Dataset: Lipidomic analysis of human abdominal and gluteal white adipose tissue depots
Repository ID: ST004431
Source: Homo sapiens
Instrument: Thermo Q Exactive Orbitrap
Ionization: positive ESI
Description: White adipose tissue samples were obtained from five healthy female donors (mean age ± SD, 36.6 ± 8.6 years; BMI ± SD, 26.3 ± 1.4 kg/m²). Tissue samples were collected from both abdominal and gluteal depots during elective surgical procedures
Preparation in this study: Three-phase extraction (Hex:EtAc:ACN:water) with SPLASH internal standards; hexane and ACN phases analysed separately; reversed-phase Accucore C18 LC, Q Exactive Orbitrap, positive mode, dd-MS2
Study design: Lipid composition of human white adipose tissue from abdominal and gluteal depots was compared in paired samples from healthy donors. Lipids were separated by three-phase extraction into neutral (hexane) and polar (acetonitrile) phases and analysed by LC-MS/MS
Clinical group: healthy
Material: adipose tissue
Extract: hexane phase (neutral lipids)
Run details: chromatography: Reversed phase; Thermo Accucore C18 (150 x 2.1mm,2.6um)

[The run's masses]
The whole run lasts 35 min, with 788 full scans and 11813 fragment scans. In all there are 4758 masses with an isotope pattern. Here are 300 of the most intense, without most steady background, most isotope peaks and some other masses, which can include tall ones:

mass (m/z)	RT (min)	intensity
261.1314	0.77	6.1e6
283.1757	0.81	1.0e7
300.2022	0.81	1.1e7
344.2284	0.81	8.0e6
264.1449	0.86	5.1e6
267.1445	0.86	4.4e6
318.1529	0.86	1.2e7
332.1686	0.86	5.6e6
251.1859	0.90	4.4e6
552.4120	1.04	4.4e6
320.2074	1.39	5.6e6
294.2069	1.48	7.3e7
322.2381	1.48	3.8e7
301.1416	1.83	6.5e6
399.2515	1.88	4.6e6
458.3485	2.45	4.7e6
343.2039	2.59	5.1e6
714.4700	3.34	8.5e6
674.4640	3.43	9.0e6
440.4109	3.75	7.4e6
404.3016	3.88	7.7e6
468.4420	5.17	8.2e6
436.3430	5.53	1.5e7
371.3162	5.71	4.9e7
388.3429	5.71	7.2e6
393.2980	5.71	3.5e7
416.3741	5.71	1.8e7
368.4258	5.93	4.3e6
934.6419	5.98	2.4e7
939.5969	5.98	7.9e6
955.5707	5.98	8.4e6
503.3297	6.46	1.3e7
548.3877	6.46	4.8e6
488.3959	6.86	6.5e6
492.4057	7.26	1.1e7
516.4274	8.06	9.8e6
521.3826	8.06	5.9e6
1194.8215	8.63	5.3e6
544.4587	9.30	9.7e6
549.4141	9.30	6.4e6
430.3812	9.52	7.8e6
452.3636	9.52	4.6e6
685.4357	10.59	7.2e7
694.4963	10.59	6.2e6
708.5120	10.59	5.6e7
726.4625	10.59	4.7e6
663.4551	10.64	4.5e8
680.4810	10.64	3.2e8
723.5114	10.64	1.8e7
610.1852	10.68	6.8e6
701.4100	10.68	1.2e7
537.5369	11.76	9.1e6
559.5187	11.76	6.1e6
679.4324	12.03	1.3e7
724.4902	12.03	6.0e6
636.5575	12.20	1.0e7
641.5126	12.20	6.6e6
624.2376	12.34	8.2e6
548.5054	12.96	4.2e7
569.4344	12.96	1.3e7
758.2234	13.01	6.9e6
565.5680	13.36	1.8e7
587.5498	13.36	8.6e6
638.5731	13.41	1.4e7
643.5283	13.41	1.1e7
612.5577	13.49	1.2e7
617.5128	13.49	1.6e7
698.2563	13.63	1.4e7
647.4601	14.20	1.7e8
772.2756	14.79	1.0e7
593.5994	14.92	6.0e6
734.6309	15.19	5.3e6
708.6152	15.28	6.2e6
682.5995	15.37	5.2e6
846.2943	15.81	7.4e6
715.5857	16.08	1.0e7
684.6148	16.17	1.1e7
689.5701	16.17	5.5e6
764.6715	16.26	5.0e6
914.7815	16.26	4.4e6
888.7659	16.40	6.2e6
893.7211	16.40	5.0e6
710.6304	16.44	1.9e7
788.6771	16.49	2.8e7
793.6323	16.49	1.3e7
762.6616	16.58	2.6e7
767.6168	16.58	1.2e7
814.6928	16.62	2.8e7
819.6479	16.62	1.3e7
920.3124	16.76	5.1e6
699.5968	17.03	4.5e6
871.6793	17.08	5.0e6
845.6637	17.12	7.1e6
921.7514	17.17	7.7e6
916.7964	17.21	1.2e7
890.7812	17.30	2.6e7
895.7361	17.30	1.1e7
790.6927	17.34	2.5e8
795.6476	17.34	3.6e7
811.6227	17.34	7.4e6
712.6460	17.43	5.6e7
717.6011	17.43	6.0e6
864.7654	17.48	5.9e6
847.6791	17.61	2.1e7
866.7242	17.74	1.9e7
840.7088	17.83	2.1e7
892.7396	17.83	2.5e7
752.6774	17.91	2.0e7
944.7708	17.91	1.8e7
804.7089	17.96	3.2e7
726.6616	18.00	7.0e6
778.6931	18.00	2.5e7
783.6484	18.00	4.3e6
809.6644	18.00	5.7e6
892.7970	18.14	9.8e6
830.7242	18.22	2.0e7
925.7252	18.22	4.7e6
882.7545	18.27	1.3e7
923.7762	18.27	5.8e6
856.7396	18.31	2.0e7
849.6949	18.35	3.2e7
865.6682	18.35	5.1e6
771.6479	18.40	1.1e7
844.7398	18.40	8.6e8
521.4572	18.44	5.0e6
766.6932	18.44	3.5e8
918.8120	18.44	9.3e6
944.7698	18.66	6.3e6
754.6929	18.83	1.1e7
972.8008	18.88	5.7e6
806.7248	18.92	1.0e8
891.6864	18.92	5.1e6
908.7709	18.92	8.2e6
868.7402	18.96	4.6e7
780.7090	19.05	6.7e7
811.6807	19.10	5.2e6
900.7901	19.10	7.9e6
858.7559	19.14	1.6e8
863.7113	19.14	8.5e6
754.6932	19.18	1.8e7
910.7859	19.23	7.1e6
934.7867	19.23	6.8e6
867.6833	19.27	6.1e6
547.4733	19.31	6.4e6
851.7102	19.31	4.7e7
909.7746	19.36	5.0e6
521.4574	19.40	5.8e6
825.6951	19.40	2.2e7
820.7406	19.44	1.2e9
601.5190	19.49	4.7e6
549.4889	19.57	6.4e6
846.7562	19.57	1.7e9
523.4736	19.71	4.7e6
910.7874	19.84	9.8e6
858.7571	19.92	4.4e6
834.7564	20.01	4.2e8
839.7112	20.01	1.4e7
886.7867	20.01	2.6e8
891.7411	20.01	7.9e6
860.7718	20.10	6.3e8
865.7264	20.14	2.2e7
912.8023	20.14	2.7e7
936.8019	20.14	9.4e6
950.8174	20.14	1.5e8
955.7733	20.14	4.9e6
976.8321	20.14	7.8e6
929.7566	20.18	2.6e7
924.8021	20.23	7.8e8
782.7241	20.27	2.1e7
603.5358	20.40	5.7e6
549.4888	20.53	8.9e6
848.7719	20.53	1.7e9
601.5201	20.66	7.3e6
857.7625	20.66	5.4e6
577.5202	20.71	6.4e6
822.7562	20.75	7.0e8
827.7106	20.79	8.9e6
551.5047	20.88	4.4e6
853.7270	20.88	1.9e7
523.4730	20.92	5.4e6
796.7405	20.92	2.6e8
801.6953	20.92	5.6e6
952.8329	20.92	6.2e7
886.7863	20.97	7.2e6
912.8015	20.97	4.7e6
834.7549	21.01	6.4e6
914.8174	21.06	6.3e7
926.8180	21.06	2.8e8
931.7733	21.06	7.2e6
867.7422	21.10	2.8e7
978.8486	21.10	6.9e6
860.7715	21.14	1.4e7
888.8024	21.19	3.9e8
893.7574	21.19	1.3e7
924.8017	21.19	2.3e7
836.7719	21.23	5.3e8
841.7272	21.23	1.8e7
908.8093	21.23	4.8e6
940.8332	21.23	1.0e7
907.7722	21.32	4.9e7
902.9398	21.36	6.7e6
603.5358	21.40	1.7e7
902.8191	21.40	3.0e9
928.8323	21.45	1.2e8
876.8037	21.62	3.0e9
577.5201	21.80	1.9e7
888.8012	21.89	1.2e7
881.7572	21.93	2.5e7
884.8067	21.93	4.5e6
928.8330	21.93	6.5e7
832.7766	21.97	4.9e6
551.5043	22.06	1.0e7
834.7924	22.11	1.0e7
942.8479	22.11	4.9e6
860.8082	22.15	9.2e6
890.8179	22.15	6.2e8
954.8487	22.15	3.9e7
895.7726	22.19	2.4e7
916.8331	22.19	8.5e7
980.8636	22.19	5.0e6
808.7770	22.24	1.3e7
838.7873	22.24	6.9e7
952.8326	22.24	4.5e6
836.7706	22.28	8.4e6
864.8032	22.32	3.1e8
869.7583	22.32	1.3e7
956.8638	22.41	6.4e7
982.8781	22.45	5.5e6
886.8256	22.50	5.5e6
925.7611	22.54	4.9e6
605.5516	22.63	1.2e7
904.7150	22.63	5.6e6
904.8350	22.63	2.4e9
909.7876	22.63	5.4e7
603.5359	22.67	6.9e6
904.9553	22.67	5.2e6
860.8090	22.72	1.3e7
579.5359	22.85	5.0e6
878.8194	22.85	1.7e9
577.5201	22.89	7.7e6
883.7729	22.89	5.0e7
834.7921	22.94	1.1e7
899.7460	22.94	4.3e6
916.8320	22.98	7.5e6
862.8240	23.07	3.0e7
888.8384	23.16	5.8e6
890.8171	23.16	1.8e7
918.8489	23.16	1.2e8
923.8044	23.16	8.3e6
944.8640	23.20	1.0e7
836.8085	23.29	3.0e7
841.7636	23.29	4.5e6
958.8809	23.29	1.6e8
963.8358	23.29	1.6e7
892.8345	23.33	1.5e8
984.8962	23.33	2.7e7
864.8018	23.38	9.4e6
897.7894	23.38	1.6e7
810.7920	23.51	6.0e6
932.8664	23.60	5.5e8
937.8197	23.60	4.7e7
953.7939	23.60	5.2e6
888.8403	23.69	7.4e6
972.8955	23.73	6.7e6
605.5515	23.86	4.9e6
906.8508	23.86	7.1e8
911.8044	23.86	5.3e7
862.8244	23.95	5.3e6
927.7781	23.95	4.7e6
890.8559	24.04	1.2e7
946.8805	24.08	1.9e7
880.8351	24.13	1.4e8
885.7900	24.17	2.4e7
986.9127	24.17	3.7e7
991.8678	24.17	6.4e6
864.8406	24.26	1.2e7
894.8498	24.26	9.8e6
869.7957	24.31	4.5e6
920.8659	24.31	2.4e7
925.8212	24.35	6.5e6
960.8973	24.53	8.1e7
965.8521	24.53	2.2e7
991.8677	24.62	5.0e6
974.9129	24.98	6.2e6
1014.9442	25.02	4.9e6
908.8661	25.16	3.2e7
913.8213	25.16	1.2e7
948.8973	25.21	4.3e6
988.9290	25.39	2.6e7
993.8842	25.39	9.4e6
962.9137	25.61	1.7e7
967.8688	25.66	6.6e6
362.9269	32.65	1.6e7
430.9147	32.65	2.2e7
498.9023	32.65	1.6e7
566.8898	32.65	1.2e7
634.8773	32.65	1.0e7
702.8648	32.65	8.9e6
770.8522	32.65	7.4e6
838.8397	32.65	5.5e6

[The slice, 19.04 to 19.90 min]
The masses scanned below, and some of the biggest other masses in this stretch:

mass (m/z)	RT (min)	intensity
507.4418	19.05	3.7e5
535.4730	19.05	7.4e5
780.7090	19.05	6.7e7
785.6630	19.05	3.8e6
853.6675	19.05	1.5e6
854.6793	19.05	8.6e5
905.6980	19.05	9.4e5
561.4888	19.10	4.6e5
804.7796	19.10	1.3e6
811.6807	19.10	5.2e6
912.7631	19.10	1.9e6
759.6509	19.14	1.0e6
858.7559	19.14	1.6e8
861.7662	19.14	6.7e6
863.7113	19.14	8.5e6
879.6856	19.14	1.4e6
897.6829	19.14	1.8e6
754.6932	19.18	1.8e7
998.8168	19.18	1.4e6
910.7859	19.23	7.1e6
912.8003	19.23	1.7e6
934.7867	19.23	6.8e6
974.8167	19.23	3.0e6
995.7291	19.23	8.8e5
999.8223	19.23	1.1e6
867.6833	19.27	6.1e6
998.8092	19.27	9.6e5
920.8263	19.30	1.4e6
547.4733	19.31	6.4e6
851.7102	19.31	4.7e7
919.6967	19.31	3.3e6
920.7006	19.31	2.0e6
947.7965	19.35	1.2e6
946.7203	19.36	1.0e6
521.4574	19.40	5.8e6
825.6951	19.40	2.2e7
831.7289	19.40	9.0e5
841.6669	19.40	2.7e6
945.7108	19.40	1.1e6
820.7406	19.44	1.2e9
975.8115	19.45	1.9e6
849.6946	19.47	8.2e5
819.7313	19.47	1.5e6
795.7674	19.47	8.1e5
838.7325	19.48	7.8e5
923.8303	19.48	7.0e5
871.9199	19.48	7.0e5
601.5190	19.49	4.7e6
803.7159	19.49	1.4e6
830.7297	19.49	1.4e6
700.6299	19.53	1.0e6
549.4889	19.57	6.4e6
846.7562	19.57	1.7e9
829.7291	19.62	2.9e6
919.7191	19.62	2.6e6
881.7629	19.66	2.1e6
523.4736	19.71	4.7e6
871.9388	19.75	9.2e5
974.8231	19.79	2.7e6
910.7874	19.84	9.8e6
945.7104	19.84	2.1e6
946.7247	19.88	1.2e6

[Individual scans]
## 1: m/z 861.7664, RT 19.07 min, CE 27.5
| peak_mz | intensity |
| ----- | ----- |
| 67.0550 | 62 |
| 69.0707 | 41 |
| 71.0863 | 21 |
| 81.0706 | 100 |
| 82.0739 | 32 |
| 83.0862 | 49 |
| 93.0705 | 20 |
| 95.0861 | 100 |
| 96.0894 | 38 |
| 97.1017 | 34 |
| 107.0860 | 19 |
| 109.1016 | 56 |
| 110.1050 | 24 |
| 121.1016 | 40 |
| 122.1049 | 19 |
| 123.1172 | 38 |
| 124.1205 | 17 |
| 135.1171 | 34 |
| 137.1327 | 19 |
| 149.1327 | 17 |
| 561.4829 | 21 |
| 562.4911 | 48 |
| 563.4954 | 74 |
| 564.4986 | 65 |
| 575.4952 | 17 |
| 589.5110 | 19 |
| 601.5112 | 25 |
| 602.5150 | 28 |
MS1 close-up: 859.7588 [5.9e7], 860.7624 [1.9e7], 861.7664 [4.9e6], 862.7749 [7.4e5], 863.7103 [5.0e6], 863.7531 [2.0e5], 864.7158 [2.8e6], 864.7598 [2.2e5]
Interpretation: The ion is C53H101N2O6+. Another ion of the same compound would help confirm this.
Fragment ions: m/z 67.0550 C5H7+; m/z 69.0707 C5H9+; m/z 71.0863 C5H11+; m/z 81.0706 C6H9+; m/z 83.0862 C6H11+; m/z 93.0705 C7H9+; m/z 95.0861 C7H11+; m/z 97.1017 C7H13+; m/z 107.0860 C8H11+; m/z 109.1016 C8H13+; m/z 137.1327 C10H17+; m/z 563.4954 C35H65NO4+•; m/z 575.4952 C36H65NO4+•; m/z 589.5110 C37H67NO4+•; m/z 601.5112 C38H67NO4+•

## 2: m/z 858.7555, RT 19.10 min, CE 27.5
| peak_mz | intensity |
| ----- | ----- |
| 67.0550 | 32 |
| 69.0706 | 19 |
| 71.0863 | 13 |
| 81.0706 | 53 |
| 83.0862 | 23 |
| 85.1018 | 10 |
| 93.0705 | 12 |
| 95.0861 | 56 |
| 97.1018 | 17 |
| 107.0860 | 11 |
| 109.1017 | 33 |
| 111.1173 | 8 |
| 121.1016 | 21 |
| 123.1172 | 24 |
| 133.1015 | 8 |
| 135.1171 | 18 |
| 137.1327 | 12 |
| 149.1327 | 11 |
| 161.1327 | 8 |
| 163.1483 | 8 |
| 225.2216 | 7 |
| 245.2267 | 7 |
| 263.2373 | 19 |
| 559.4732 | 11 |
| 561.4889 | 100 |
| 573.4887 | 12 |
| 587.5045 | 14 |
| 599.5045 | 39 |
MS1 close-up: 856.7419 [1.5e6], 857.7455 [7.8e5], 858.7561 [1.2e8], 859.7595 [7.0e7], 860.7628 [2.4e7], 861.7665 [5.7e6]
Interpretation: Lipid: TG 51:4 (C54H96O6, [M+NH4]+). Sum composition; the individual chains are not resolved.
Fragment ions: m/z 67.0550 C5H7+; m/z 69.0706 C5H9+; m/z 71.0863 C5H11+; m/z 81.0706 C6H9+; m/z 83.0862 C6H11+; m/z 85.1018 C6H13+; m/z 93.0705 C7H9+; m/z 95.0861 C7H11+; m/z 97.1018 C7H13+; m/z 107.0860 C8H11+; m/z 109.1017 C8H13+; m/z 111.1173 C8H15+; m/z 133.1015 C10H13+; m/z 137.1327 C10H17+; m/z 161.1327 C12H17+; m/z 163.1483 C12H19+; m/z 225.2216 C15H29O+; m/z 245.2267 C18H29+; m/z 263.2373 C18H31O+; m/z 559.4732 C36H63O4+; m/z 561.4889 C36H65O4+; m/z 573.4887 C37H65O4+; m/z 587.5045 C38H67O4+; m/z 599.5045 C39H67O4+

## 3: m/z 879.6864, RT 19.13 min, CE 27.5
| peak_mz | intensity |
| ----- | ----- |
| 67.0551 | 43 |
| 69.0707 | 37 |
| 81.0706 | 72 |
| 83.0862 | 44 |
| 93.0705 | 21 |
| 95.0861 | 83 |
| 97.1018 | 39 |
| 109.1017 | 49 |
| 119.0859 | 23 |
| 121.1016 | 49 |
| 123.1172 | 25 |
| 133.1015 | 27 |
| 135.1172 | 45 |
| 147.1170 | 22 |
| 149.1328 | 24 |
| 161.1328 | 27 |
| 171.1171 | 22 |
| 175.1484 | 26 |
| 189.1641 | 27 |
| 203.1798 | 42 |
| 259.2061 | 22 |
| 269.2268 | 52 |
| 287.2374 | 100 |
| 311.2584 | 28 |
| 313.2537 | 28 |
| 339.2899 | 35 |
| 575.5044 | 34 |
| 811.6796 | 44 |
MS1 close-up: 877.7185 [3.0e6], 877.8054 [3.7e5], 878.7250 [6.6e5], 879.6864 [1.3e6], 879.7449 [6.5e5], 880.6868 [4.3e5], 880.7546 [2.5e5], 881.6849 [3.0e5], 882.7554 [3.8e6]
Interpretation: Comes out with scan 2, and the two masses fit one molecule, C54H96O6, as [M+NH4]+ there and [M+K]+ here. So this ion is probably C54H96KO6+.
Fragment ions: m/z 67.0551 C5H7+; m/z 69.0707 C5H9+; m/z 81.0706 C6H9+; m/z 83.0862 C6H11+; m/z 93.0705 C7H9+; m/z 95.0861 C7H11+; m/z 97.1018 C7H13+; m/z 109.1017 C8H13+; m/z 119.0859 C9H11+; m/z 133.1015 C10H13+; m/z 147.1170 C11H15+; m/z 161.1328 C12H17+; m/z 171.1171 C13H15+; m/z 175.1484 C13H19+; m/z 189.1641 C14H21+; m/z 203.1798 C15H23+; m/z 259.2061 C18H27O+; m/z 269.2268 C20H29+; m/z 287.2374 C20H31O+; m/z 313.2537 C22H33O+; m/z 339.2899 C21H39O3+; m/z 575.5044 C37H67O4+

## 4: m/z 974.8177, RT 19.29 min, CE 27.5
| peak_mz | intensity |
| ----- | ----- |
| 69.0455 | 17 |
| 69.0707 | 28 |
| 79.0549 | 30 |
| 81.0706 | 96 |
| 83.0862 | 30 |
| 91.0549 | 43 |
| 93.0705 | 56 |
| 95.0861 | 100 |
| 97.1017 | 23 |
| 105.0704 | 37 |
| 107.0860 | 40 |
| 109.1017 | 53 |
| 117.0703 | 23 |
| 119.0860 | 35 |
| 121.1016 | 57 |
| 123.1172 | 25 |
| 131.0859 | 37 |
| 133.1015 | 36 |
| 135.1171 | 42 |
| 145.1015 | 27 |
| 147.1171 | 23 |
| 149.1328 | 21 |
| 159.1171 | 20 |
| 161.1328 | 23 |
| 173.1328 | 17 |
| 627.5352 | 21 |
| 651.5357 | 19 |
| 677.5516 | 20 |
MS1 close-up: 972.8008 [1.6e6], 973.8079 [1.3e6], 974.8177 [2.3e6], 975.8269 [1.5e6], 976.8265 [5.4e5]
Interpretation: Tentative composition C63H108NO6+.
Fragment ions: m/z 69.0707 C5H9+; m/z 79.0549 C6H7+; m/z 81.0706 C6H9+; m/z 83.0862 C6H11+; m/z 91.0549 C7H7+; m/z 93.0705 C7H9+; m/z 95.0861 C7H11+; m/z 97.1017 C7H13+; m/z 105.0704 C8H9+; m/z 107.0860 C8H11+; m/z 109.1017 C8H13+; m/z 117.0703 C9H9+; m/z 119.0860 C9H11+; m/z 131.0859 C10H11+; m/z 133.1015 C10H13+; m/z 145.1015 C11H13+; m/z 147.1171 C11H15+; m/z 159.1171 C12H15+; m/z 161.1328 C12H17+; m/z 173.1328 C13H17+; m/z 651.5357 C43H71O4+; m/z 677.5516 C45H73O4+

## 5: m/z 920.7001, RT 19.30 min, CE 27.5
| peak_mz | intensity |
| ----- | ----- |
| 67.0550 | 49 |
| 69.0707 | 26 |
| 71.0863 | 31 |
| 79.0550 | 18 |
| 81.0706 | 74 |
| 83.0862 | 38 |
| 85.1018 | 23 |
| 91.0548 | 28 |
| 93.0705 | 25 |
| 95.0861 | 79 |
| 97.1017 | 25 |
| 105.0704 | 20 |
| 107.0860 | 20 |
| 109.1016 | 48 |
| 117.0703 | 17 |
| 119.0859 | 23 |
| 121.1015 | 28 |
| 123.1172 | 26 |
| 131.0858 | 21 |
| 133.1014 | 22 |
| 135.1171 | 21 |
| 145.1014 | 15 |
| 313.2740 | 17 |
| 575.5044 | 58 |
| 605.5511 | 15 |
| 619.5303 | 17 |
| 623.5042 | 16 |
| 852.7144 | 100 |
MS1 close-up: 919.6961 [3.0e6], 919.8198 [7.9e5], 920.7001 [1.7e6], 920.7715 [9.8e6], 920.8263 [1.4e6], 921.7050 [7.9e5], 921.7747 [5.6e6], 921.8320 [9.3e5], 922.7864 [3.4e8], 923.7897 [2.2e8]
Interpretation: By mass alone: 145.1014 C11H13+, 133.1014 C10H13+, 131.0858 C10H11+, 119.0859 C9H11+, 117.0703 C9H9+, 109.1016 C8H13+, 107.0860 C8H11+, 105.0704 C8H9+, 97.1017 C7H13+, 95.0861 C7H11+, 93.0705 C7H9+, 91.0548 C7H7+, 85.1018 C6H13+, 83.0862 C6H11+, 81.0706 C6H9+, 79.0550 C6H7+, 71.0863 C5H11+, 69.0707 C5H9+, 67.0550 C5H7+. The spectrum may be mixed.

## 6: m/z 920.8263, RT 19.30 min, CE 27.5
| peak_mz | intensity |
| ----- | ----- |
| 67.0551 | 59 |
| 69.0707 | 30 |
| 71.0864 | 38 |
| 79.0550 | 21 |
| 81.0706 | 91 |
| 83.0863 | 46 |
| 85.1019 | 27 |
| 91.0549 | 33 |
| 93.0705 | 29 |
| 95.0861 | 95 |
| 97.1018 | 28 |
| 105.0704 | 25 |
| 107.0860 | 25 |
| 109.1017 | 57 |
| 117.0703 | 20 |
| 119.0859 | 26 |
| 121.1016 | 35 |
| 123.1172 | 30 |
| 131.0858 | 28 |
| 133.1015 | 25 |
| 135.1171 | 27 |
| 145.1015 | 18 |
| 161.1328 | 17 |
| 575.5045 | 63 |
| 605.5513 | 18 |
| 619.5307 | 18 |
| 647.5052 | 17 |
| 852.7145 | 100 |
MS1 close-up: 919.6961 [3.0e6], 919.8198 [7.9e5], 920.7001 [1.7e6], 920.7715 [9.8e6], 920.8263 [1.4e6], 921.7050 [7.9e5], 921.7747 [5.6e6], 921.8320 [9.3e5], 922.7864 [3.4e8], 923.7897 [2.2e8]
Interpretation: Tentative composition C57H110NO7+. The spectrum may be mixed.
Fragment ions: m/z 67.0551 C5H7+; m/z 69.0707 C5H9+; m/z 71.0864 C5H11+; m/z 79.0550 C6H7+; m/z 81.0706 C6H9+; m/z 83.0863 C6H11+; m/z 85.1019 C6H13+; m/z 91.0549 C7H7+; m/z 93.0705 C7H9+; m/z 95.0861 C7H11+; m/z 97.1018 C7H13+; m/z 105.0704 C8H9+; m/z 107.0860 C8H11+; m/z 109.1017 C8H13+; m/z 117.0703 C9H9+; m/z 119.0859 C9H11+; m/z 131.0858 C10H11+; m/z 133.1015 C10H13+; m/z 145.1015 C11H13+; m/z 161.1328 C12H17+; m/z 575.5045 C37H67O4+; m/z 605.5513 C39H73O4+; m/z 619.5307 C39H71O5+

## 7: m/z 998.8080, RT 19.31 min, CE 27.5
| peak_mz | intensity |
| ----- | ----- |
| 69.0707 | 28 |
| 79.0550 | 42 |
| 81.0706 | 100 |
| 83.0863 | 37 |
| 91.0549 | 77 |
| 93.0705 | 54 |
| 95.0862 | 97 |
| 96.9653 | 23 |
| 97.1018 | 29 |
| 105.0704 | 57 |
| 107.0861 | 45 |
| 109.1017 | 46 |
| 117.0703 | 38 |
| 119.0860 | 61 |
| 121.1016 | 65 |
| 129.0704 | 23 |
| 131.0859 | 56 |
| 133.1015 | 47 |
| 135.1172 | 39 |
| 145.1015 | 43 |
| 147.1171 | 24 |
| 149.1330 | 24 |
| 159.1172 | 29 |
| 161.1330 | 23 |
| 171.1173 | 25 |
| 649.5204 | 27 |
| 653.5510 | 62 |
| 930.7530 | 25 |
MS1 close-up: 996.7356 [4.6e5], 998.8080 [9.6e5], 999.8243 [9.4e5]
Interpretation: By mass alone: 171.1173 C13H15+, 161.1330 C12H17+, 159.1172 C12H15+, 147.1171 C11H15+, 145.1015 C11H13+, 133.1015 C10H13+, 131.0859 C10H11+, 129.0704 C10H9+, 119.0860 C9H11+, 117.0703 C9H9+, 109.1017 C8H13+, 107.0861 C8H11+, 105.0704 C8H9+, 97.1018 C7H13+, 95.0862 C7H11+, 93.0705 C7H9+, 91.0549 C7H7+, 83.0863 C6H11+, 81.0706 C6H9+, 79.0550 C6H7+, 69.0707 C5H9+.

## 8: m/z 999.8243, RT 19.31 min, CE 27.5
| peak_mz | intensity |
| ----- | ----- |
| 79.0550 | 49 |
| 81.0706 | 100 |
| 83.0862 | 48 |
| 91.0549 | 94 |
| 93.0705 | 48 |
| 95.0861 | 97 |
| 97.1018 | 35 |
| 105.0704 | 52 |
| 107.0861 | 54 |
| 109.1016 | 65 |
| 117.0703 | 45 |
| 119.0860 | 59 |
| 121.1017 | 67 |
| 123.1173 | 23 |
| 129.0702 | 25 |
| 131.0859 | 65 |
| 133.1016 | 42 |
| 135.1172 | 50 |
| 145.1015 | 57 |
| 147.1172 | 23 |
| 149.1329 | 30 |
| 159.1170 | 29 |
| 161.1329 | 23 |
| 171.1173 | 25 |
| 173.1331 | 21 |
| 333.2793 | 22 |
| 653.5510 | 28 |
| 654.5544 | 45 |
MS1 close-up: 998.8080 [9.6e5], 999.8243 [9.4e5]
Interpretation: Tentative composition C65H108NO6+.

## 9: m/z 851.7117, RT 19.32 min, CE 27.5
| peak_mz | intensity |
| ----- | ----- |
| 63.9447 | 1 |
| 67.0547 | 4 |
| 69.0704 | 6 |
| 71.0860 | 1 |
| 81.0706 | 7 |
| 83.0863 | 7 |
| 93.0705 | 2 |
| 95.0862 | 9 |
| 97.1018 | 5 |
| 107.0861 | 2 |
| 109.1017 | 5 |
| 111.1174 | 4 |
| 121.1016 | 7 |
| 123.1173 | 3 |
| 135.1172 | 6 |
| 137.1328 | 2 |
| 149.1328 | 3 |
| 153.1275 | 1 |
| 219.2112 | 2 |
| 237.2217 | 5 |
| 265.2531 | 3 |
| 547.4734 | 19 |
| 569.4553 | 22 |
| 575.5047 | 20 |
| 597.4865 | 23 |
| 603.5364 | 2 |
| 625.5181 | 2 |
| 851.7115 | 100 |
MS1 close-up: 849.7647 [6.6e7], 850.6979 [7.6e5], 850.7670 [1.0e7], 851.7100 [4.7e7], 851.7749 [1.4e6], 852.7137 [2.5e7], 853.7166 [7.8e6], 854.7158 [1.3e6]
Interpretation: Ion C53H96NaO6+, likely [M+Na]+ of C53H96O6; structure open.
Fragment ions: m/z 67.0547 C5H7+; m/z 69.0704 C5H9+; m/z 71.0860 C5H11+; m/z 81.0706 C6H9+; m/z 83.0863 C6H11+; m/z 93.0705 C7H9+; m/z 95.0862 C7H11+; m/z 97.1018 C7H13+; m/z 107.0861 C8H11+; m/z 109.1017 C8H13+; m/z 111.1174 C8H15+; m/z 137.1328 C10H17+; m/z 153.1275 C10H17O+; m/z 219.2112 C16H27+; m/z 237.2217 C16H29O+; m/z 265.2531 C18H33O+; m/z 569.4553 C35H62NaO4+; m/z 597.4865 C37H66NaO4+; m/z 625.5181 C39H70NaO4+; m/z 851.7115 C53H96NaO6+ (precursor)

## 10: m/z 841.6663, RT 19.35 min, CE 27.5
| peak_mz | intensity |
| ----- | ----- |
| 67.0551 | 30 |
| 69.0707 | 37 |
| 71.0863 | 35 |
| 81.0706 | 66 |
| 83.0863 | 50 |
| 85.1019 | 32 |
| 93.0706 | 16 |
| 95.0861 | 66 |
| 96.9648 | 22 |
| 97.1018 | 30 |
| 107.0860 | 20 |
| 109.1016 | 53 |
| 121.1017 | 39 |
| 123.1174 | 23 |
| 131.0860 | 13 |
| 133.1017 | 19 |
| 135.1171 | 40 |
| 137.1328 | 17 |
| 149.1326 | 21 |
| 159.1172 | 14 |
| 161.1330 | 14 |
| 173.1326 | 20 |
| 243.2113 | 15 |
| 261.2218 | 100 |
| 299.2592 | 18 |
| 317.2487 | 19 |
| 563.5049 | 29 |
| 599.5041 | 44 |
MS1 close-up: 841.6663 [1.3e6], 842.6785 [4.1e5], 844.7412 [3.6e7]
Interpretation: Tentative composition C51H94KO6+.
Fragment ions: m/z 67.0551 C5H7+; m/z 69.0707 C5H9+; m/z 71.0863 C5H11+; m/z 81.0706 C6H9+; m/z 83.0863 C6H11+; m/z 85.1019 C6H13+; m/z 93.0706 C7H9+; m/z 95.0861 C7H11+; m/z 97.1018 C7H13+; m/z 107.0860 C8H11+; m/z 109.1016 C8H13+; m/z 131.0860 C10H11+; m/z 133.1017 C10H13+; m/z 137.1328 C10H17+; m/z 159.1172 C12H15+; m/z 161.1330 C12H17+; m/z 173.1326 C13H17+; m/z 243.2113 C18H27+; m/z 261.2218 C18H29O+; m/z 299.2592 C18H35O3+; m/z 317.2487 C21H33O2+; m/z 563.5049 C36H67O4+

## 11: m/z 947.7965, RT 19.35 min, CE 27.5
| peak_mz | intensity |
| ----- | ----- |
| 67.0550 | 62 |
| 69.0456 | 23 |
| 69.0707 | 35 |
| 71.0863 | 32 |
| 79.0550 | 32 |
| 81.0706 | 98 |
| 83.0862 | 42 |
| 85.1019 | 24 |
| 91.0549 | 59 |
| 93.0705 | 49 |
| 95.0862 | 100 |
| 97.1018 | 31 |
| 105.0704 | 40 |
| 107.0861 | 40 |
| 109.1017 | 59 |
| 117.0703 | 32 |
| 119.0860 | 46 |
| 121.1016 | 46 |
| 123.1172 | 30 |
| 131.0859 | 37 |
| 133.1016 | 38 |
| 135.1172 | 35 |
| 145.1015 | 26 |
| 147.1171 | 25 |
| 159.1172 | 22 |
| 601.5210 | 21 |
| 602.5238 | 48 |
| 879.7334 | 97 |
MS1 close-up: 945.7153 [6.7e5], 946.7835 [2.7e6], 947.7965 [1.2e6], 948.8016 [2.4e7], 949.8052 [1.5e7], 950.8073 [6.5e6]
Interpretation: By mass alone: 159.1172 C12H15+, 147.1171 C11H15+, 145.1015 C11H13+, 133.1016 C10H13+, 131.0859 C10H11+, 119.0860 C9H11+, 117.0703 C9H9+, 109.1017 C8H13+, 107.0861 C8H11+, 105.0704 C8H9+, 97.1018 C7H13+, 95.0862 C7H11+, 93.0705 C7H9+, 91.0549 C7H7+, 85.1019 C6H13+, 83.0862 C6H11+, 81.0706 C6H9+, 79.0550 C6H7+, 71.0863 C5H11+, 69.0707 C5H9+, 69.0456 C3H5N2+, 67.0550 C5H7+.

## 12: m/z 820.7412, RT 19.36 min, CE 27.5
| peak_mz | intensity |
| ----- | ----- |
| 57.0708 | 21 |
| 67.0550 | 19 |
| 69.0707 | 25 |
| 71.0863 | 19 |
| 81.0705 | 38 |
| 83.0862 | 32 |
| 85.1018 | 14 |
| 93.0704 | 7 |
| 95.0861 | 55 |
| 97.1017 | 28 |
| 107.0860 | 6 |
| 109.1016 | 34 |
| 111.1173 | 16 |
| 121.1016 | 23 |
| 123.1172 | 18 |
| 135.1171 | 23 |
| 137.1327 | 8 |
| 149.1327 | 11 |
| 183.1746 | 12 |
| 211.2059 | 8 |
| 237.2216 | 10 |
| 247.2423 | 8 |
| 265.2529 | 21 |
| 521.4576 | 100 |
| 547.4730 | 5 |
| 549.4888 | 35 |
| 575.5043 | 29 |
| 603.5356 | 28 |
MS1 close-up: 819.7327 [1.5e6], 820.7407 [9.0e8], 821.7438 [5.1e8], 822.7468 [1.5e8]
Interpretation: Appears at about the same time as scan 10, and the two masses fit one molecule, C51H94O6, as [M+K]+ there and [M+NH4]+ here. triacylglycerol; TG 48:2; C51H94O6; [M+NH4]+.
Fragment ions: m/z 57.0708 C4H9+; m/z 67.0550 C5H7+; m/z 69.0707 C5H9+; m/z 71.0863 C5H11+; m/z 81.0705 C6H9+; m/z 83.0862 C6H11+; m/z 85.1018 C6H13+; m/z 93.0704 C7H9+; m/z 95.0861 C7H11+; m/z 97.1017 C7H13+; m/z 107.0860 C8H11+; m/z 109.1016 C8H13+; m/z 111.1173 C8H15+; m/z 137.1327 C10H17+; m/z 183.1746 C12H23O+; m/z 211.2059 C14H27O+; m/z 237.2216 C16H29O+; m/z 247.2423 C18H31+; m/z 521.4576 C33H61O4+; m/z 547.4730 C35H63O4+; m/z 549.4888 C35H65O4+; m/z 575.5043 C37H67O4+; m/z 603.5356 C39H71O4+

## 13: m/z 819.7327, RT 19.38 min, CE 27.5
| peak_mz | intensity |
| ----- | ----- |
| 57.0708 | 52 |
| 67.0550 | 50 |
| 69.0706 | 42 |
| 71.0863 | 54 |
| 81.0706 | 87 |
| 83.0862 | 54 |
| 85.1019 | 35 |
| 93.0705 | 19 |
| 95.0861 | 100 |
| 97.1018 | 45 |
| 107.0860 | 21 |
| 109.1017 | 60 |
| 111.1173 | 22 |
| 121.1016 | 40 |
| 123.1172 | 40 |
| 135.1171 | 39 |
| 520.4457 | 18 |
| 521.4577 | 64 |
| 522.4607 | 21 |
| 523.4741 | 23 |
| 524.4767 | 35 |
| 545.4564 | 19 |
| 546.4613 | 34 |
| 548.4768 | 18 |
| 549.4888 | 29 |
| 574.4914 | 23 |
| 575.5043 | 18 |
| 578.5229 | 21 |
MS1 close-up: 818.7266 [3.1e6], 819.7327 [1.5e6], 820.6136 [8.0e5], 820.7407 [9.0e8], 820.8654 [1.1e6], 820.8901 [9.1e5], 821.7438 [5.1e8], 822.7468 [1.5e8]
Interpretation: By mass alone: 111.1173 C8H15+, 109.1017 C8H13+, 107.0860 C8H11+, 97.1018 C7H13+, 95.0861 C7H11+, 93.0705 C7H9+, 85.1019 C6H13+, 83.0862 C6H11+, 81.0706 C6H9+, 71.0863 C5H11+, 69.0706 C5H9+, 67.0550 C5H7+, 57.0708 C4H9+.

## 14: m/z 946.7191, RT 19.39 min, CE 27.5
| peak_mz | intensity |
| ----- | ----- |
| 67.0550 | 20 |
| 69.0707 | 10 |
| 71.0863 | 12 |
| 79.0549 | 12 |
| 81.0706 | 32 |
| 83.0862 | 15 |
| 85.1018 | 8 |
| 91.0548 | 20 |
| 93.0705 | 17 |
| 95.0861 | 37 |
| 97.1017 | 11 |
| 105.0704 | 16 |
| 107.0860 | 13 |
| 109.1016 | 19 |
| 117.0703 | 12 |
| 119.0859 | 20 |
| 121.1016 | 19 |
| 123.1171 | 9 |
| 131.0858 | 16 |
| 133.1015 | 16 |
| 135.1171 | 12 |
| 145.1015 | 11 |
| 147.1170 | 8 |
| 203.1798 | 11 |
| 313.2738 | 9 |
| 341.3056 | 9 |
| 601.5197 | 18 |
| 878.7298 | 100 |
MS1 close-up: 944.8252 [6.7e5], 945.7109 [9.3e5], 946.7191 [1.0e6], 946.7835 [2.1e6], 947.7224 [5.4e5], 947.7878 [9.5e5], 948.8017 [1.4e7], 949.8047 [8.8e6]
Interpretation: By mass alone: 147.1170 C11H15+, 145.1015 C11H13+, 133.1015 C10H13+, 131.0858 C10H11+, 119.0859 C9H11+, 117.0703 C9H9+, 109.1016 C8H13+, 107.0860 C8H11+, 105.0704 C8H9+, 97.1017 C7H13+, 95.0861 C7H11+, 93.0705 C7H9+, 91.0548 C7H7+, 85.1018 C6H13+, 83.0862 C6H11+, 81.0706 C6H9+, 79.0549 C6H7+, 71.0863 C5H11+, 69.0707 C5H9+, 67.0550 C5H7+. The spectrum may be mixed.

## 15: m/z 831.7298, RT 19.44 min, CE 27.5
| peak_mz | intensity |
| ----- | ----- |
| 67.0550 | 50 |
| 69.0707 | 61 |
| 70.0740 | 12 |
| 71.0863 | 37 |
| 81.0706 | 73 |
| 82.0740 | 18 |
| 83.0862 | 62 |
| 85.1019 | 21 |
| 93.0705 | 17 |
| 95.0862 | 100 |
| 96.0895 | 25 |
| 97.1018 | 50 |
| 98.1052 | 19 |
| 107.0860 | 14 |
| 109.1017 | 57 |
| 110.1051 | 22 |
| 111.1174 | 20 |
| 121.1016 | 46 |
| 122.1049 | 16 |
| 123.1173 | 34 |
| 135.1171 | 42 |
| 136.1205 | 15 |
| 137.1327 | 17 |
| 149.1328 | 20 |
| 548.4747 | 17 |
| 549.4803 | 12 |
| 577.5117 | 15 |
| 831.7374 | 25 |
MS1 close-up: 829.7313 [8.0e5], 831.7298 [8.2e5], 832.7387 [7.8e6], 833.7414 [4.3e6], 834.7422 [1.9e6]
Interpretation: By mass alone: 137.1327 C10H17+, 111.1174 C8H15+, 109.1017 C8H13+, 107.0860 C8H11+, 97.1018 C7H13+, 95.0862 C7H11+, 93.0705 C7H9+, 85.1019 C6H13+, 83.0862 C6H11+, 81.0706 C6H9+, 71.0863 C5H11+, 69.0707 C5H9+, 67.0550 C5H7+.

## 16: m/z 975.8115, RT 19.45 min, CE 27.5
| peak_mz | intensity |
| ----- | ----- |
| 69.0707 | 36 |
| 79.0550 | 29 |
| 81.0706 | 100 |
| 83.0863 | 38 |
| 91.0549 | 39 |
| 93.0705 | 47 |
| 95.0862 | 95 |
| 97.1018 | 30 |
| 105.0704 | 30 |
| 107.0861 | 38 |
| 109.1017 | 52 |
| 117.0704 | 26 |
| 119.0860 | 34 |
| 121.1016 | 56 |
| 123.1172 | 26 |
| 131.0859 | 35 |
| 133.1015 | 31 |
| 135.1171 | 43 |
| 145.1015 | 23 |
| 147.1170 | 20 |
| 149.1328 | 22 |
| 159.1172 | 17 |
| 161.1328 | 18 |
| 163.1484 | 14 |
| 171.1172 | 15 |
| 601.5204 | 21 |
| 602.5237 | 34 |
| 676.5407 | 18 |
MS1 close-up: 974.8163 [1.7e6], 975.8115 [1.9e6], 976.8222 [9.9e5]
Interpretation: Formula C62H103NO6 ([M+NH4]+), rings plus double bonds: 12. No structure assigned.
Fragment ions: m/z 69.0707 C5H9+; m/z 79.0550 C6H7+; m/z 81.0706 C6H9+; m/z 83.0863 C6H11+; m/z 91.0549 C7H7+; m/z 93.0705 C7H9+; m/z 95.0862 C7H11+; m/z 97.1018 C7H13+; m/z 105.0704 C8H9+; m/z 107.0861 C8H11+; m/z 109.1017 C8H13+; m/z 117.0704 C9H9+; m/z 119.0860 C9H11+; m/z 131.0859 C10H11+; m/z 133.1015 C10H13+; m/z 145.1015 C11H13+; m/z 147.1170 C11H15+; m/z 159.1172 C12H15+; m/z 161.1328 C12H17+; m/z 163.1484 C12H19+; m/z 171.1172 C13H15+; m/z 601.5204 C39H69O4+; m/z 676.5407 C40H72N2O6+•

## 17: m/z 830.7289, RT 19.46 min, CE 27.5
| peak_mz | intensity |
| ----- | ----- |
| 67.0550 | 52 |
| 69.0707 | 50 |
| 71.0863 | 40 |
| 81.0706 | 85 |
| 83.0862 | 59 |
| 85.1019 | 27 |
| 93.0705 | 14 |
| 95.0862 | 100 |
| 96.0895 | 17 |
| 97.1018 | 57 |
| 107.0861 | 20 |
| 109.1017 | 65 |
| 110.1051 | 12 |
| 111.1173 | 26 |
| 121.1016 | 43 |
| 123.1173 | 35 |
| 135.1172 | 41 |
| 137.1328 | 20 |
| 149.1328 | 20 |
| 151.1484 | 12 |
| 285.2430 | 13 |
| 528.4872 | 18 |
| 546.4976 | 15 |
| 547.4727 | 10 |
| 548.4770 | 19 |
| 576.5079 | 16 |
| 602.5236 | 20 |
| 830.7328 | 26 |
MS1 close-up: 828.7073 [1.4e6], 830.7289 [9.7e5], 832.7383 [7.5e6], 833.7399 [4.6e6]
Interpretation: Tentative composition C53H97O6+.

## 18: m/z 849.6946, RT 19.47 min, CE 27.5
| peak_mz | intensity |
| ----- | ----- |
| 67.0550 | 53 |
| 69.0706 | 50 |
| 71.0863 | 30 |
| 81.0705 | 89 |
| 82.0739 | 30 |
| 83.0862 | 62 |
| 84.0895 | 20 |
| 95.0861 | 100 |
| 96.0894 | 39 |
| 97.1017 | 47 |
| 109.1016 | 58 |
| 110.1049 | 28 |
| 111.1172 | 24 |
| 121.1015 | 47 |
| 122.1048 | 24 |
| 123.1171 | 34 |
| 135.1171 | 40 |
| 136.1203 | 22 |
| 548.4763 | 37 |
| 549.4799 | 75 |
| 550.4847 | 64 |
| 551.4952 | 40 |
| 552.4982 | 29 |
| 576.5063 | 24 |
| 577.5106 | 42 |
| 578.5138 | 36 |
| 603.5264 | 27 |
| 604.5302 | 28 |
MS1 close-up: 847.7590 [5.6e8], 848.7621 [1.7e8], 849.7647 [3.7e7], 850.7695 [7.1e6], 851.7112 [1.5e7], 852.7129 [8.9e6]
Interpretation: Tentative composition C53H94NaO6+.
Fragment ions: m/z 67.0550 C5H7+; m/z 69.0706 C5H9+; m/z 71.0863 C5H11+; m/z 81.0705 C6H9+; m/z 83.0862 C6H11+; m/z 95.0861 C7H11+; m/z 97.1017 C7H13+; m/z 109.1016 C8H13+; m/z 111.1172 C8H15+

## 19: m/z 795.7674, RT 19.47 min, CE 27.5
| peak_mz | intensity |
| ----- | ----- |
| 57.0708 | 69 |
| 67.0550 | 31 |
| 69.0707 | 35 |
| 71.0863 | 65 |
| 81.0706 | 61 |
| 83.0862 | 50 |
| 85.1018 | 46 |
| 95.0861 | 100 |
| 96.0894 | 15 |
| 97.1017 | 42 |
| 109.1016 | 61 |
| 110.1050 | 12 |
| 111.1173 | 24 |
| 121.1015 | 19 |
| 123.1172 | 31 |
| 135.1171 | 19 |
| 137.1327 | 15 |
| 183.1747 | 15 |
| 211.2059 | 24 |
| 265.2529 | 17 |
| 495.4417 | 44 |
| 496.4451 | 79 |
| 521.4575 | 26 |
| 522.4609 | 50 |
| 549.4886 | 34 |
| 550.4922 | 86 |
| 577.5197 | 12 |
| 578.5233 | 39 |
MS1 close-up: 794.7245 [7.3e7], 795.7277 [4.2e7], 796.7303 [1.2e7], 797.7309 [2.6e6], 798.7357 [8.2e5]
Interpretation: By mass alone: 137.1327 C10H17+, 111.1173 C8H15+, 109.1016 C8H13+, 97.1017 C7H13+, 95.0861 C7H11+, 85.1018 C6H13+, 83.0862 C6H11+, 81.0706 C6H9+, 71.0863 C5H11+, 69.0707 C5H9+, 67.0550 C5H7+. The spectrum may be mixed.

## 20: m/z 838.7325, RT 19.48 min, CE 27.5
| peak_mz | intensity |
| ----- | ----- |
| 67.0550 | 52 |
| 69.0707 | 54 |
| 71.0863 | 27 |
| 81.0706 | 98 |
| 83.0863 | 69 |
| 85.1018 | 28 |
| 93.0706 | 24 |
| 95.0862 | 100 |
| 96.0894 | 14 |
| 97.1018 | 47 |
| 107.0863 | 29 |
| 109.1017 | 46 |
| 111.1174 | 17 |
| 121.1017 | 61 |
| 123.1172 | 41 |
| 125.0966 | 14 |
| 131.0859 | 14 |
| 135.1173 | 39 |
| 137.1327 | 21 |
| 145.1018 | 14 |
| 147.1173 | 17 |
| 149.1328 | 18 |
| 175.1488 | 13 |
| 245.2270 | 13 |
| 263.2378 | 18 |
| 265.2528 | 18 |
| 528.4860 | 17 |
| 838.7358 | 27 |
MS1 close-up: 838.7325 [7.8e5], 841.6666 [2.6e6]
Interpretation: Tentative composition C54H96NO5+. Another ion of the same compound would help confirm this.
Fragment ions: m/z 67.0550 C5H7+; m/z 69.0707 C5H9+; m/z 71.0863 C5H11+; m/z 81.0706 C6H9+; m/z 83.0863 C6H11+; m/z 85.1018 C6H13+; m/z 93.0706 C7H9+; m/z 95.0862 C7H11+; m/z 97.1018 C7H13+; m/z 107.0863 C8H11+; m/z 109.1017 C8H13+; m/z 111.1174 C8H15+; m/z 125.0966 C8H13O+; m/z 131.0859 C10H11+; m/z 137.1327 C10H17+; m/z 145.1018 C11H13+; m/z 147.1173 C11H15+; m/z 175.1488 C13H19+; m/z 245.2270 C18H29+; m/z 263.2378 C18H31O+; m/z 838.7358 C54H96NO5+ (precursor)

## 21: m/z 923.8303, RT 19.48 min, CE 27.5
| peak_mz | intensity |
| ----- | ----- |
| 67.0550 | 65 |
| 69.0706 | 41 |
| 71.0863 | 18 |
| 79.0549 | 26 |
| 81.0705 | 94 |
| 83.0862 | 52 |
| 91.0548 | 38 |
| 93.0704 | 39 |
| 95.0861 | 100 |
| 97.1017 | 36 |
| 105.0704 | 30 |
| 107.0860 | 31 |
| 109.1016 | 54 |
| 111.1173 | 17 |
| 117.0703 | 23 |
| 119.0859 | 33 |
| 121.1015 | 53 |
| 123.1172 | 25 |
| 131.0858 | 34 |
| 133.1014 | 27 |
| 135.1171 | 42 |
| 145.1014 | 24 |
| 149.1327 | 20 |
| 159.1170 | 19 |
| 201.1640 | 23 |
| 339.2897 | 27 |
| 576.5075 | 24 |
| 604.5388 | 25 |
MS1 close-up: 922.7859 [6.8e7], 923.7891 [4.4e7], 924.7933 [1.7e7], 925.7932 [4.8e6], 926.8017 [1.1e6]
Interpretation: By mass alone: 159.1170 C12H15+, 145.1014 C11H13+, 133.1014 C10H13+, 131.0858 C10H11+, 119.0859 C9H11+, 117.0703 C9H9+, 111.1173 C8H15+, 109.1016 C8H13+, 107.0860 C8H11+, 105.0704 C8H9+, 97.1017 C7H13+, 95.0861 C7H11+, 93.0704 C7H9+, 91.0548 C7H7+, 83.0862 C6H11+, 81.0705 C6H9+, 79.0549 C6H7+, 71.0863 C5H11+, 69.0706 C5H9+, 67.0550 C5H7+. The spectrum may be mixed.

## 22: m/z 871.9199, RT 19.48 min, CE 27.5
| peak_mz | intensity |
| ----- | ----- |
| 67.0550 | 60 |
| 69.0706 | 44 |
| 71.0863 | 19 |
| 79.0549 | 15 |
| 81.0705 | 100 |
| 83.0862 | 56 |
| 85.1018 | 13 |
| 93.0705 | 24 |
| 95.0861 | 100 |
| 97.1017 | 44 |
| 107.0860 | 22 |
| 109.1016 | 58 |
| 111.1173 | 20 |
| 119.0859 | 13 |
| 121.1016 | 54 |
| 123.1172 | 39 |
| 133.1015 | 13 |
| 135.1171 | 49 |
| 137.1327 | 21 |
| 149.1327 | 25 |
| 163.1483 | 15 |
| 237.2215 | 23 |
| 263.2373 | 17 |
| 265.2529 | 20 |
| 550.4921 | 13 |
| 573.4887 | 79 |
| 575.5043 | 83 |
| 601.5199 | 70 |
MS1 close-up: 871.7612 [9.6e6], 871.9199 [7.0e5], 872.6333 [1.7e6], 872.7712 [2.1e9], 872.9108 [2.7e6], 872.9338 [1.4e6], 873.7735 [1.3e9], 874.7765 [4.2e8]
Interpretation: By mass alone: 137.1327 C10H17+, 133.1015 C10H13+, 119.0859 C9H11+, 111.1173 C8H15+, 109.1016 C8H13+, 107.0860 C8H11+, 97.1017 C7H13+, 95.0861 C7H11+, 93.0705 C7H9+, 85.1018 C6H13+, 83.0862 C6H11+, 81.0705 C6H9+, 79.0549 C6H7+, 71.0863 C5H11+, 69.0706 C5H9+, 67.0550 C5H7+. The spectrum may be mixed.

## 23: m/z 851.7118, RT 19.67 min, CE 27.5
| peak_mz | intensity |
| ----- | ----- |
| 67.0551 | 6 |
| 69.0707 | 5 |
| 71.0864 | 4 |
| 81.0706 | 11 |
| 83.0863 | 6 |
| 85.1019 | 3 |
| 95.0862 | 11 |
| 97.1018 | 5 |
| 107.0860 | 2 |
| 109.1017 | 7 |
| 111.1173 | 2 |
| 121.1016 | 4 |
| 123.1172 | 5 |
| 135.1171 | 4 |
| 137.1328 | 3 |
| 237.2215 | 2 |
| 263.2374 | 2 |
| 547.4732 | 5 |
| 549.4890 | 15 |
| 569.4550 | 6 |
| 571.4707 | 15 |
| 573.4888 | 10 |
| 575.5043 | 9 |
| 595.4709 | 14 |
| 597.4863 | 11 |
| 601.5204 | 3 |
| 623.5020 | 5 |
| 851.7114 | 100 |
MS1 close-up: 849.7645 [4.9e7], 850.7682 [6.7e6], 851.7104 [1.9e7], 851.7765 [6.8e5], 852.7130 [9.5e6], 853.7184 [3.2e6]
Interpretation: Ion C53H96NaO6+, likely [M+Na]+ of C53H96O6; structure open.
Fragment ions: m/z 67.0551 C5H7+; m/z 69.0707 C5H9+; m/z 71.0864 C5H11+; m/z 81.0706 C6H9+; m/z 83.0863 C6H11+; m/z 85.1019 C6H13+; m/z 95.0862 C7H11+; m/z 97.1018 C7H13+; m/z 107.0860 C8H11+; m/z 109.1017 C8H13+; m/z 111.1173 C8H15+; m/z 137.1328 C10H17+; m/z 237.2215 C16H29O+; m/z 263.2374 C18H31O+; m/z 569.4550 C35H62NaO4+; m/z 571.4707 C35H64NaO4+; m/z 595.4709 C37H64NaO4+; m/z 597.4863 C37H66NaO4+; m/z 623.5020 C39H68NaO4+; m/z 851.7114 C53H96NaO6+ (precursor)

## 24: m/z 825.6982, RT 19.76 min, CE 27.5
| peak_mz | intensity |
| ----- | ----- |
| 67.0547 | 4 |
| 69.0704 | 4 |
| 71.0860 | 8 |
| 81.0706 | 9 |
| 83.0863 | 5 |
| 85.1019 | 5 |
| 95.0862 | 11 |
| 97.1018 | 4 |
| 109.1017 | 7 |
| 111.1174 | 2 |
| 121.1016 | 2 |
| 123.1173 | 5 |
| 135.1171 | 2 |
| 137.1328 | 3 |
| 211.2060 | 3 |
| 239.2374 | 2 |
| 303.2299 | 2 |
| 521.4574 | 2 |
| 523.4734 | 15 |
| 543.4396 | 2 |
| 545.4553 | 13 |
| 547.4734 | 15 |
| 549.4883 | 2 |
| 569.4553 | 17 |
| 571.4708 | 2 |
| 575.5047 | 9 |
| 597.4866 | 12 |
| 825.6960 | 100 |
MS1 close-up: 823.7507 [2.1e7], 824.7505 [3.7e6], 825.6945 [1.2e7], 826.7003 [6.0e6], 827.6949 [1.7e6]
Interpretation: This mass peaks at the same time as that of scan 12, and together they fit one molecule, C51H94O6, as [M+NH4]+ there and [M+Na]+ here. That would make the ion C51H94NaO6+.
Fragment ions: m/z 67.0547 C5H7+; m/z 69.0704 C5H9+; m/z 71.0860 C5H11+; m/z 81.0706 C6H9+; m/z 83.0863 C6H11+; m/z 85.1019 C6H13+; m/z 95.0862 C7H11+; m/z 97.1018 C7H13+; m/z 109.1017 C8H13+; m/z 111.1174 C8H15+; m/z 137.1328 C10H17+; m/z 211.2060 C14H27O+; m/z 239.2374 C16H31O+; m/z 303.2299 C18H32NaO2+; m/z 543.4396 C33H60NaO4+; m/z 545.4553 C33H62NaO4+; m/z 549.4883 C33H66NaO4+; m/z 569.4553 C35H62NaO4+; m/z 571.4708 C35H64NaO4+; m/z 597.4866 C37H66NaO4+; m/z 825.6960 C51H94NaO6+ (precursor)

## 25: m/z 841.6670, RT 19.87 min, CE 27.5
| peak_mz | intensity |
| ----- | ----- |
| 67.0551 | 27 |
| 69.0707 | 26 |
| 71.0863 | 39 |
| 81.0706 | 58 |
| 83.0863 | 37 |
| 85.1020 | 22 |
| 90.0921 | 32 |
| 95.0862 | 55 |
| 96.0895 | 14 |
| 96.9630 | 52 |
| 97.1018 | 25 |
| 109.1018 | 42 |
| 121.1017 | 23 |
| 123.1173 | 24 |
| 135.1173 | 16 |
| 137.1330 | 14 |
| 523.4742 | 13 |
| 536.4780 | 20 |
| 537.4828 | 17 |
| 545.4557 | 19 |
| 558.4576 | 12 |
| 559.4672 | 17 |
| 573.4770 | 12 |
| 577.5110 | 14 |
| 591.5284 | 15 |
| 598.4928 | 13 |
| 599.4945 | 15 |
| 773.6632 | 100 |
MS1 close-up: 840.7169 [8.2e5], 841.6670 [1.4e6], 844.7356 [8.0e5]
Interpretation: This mass peaks at the same time as that of scan 12, and together they fit one molecule, C51H94O6, as [M+NH4]+ there and [M+K]+ here. That would make the ion C51H94KO6+.
Fragment ions: m/z 67.0551 C5H7+; m/z 69.0707 C5H9+; m/z 71.0863 C5H11+; m/z 81.0706 C6H9+; m/z 83.0863 C6H11+; m/z 85.1020 C6H13+; m/z 95.0862 C7H11+; m/z 97.1018 C7H13+; m/z 109.1018 C8H13+; m/z 137.1330 C10H17+; m/z 523.4742 C33H63O4+; m/z 537.4828 C36H66K+; m/z 591.5284 C40H72K+

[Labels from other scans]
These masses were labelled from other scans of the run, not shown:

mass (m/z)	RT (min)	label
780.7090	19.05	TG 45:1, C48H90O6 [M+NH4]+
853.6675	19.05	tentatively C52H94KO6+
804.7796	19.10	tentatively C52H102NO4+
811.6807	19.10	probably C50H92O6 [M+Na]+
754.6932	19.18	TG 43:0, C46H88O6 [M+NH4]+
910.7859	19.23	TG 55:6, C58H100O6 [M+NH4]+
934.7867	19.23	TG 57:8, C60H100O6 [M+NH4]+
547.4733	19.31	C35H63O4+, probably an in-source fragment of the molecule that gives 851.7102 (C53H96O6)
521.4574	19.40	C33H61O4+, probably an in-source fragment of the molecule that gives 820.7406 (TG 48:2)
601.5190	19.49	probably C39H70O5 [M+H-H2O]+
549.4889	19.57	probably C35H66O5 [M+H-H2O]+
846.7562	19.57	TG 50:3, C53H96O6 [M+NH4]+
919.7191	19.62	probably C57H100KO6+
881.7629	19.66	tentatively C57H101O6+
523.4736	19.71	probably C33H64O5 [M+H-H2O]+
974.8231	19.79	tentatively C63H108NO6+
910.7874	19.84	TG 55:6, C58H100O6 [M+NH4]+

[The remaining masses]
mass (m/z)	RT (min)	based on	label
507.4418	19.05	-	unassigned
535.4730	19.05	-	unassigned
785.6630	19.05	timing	probably [M+Na]+ of the molecule that gives 780.7090 (TG 45:1)
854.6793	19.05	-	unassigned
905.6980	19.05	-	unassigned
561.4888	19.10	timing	probably an in-source fragment of the molecule that gives 858.7559 (TG 51:4)
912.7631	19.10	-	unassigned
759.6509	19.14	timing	probably [M+Na]+ of the molecule that gives 754.6932 (TG 43:0)
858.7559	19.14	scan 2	TG 51:4, C54H96O6 [M+NH4]+
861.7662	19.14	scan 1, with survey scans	probably an isotope peak of 858.7559, and not the ion that its scan alone suggests
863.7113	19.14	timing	probably [M+Na]+ of the molecule that gives 858.7559 (TG 51:4)
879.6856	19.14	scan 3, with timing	probably [M+K]+ of the molecule that gives 858.7559 (TG 51:4)
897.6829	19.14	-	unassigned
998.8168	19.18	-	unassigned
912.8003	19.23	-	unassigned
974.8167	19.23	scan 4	tentatively C63H108NO6+
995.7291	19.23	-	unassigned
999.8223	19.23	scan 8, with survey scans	probably an isotope peak of 998.8168
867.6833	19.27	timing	probably [M+K]+ of the molecule that gives 851.7102 (C53H96O6)
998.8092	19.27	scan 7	unassigned
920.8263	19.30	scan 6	tentatively C57H110NO7+ (the spectrum may be mixed)
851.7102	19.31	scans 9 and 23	probably C53H96O6 [M+Na]+
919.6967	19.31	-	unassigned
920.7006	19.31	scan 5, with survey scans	probably an isotope peak of 919.6967
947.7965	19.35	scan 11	unassigned
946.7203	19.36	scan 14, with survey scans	probably an isotope peak of 945.7108
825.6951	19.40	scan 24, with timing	probably [M+Na]+ of the molecule that gives 820.7406 (TG 48:2)
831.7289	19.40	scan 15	unassigned
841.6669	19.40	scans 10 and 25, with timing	probably [M+K]+ of the molecule that gives 820.7406 (TG 48:2)
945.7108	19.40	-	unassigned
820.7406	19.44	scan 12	TG 48:2, C51H94O6 [M+NH4]+
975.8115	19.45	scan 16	probably C62H103NO6 [M+NH4]+
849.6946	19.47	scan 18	tentatively C53H94NaO6+
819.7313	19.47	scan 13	unassigned
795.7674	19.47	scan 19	unassigned
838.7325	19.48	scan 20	tentatively C54H96NO5+
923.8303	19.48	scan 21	unassigned
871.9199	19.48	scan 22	unassigned
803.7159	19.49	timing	probably [M+H]+ of the molecule that gives 820.7406 (TG 48:2)
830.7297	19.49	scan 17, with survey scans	probably an isotope peak of 829.7291
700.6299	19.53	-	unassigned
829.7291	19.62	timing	probably [M+H]+ of the molecule that gives 846.7562 (TG 50:3)
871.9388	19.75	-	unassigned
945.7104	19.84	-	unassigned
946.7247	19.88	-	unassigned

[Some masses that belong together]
- At 19.05 min, 2 masses probably come from one molecule, TG 45:1 (C48H90O6): 780.7090 [M+NH4]+ and 785.6630 [M+Na]+.
- At 19.14 min, 4 masses probably come from one molecule, TG 51:4 (C54H96O6): 858.7559 [M+NH4]+, 863.7113 [M+Na]+, 879.6856 [M+K]+ and 561.4888 fragment.
- At 19.18 min, 2 masses probably come from one molecule, TG 43:0 (C46H88O6): 754.6932 [M+NH4]+ and 759.6509 [M+Na]+.
- At 19.31 min, 3 masses probably come from one molecule, C53H96O6: 851.7102 [M+Na]+, 867.6833 [M+K]+ and 547.4733 fragment.
- At 19.44 min, 5 masses probably come from one molecule, TG 48:2 (C51H94O6): 820.7406 [M+NH4]+, 803.7159 [M+H]+, 825.6951 [M+Na]+, 841.6669 [M+K]+ and 521.4574 fragment.
- At 19.57 min, 2 masses probably come from one molecule, TG 50:3 (C53H96O6): 846.7562 [M+NH4]+ and 829.7291 [M+H]+.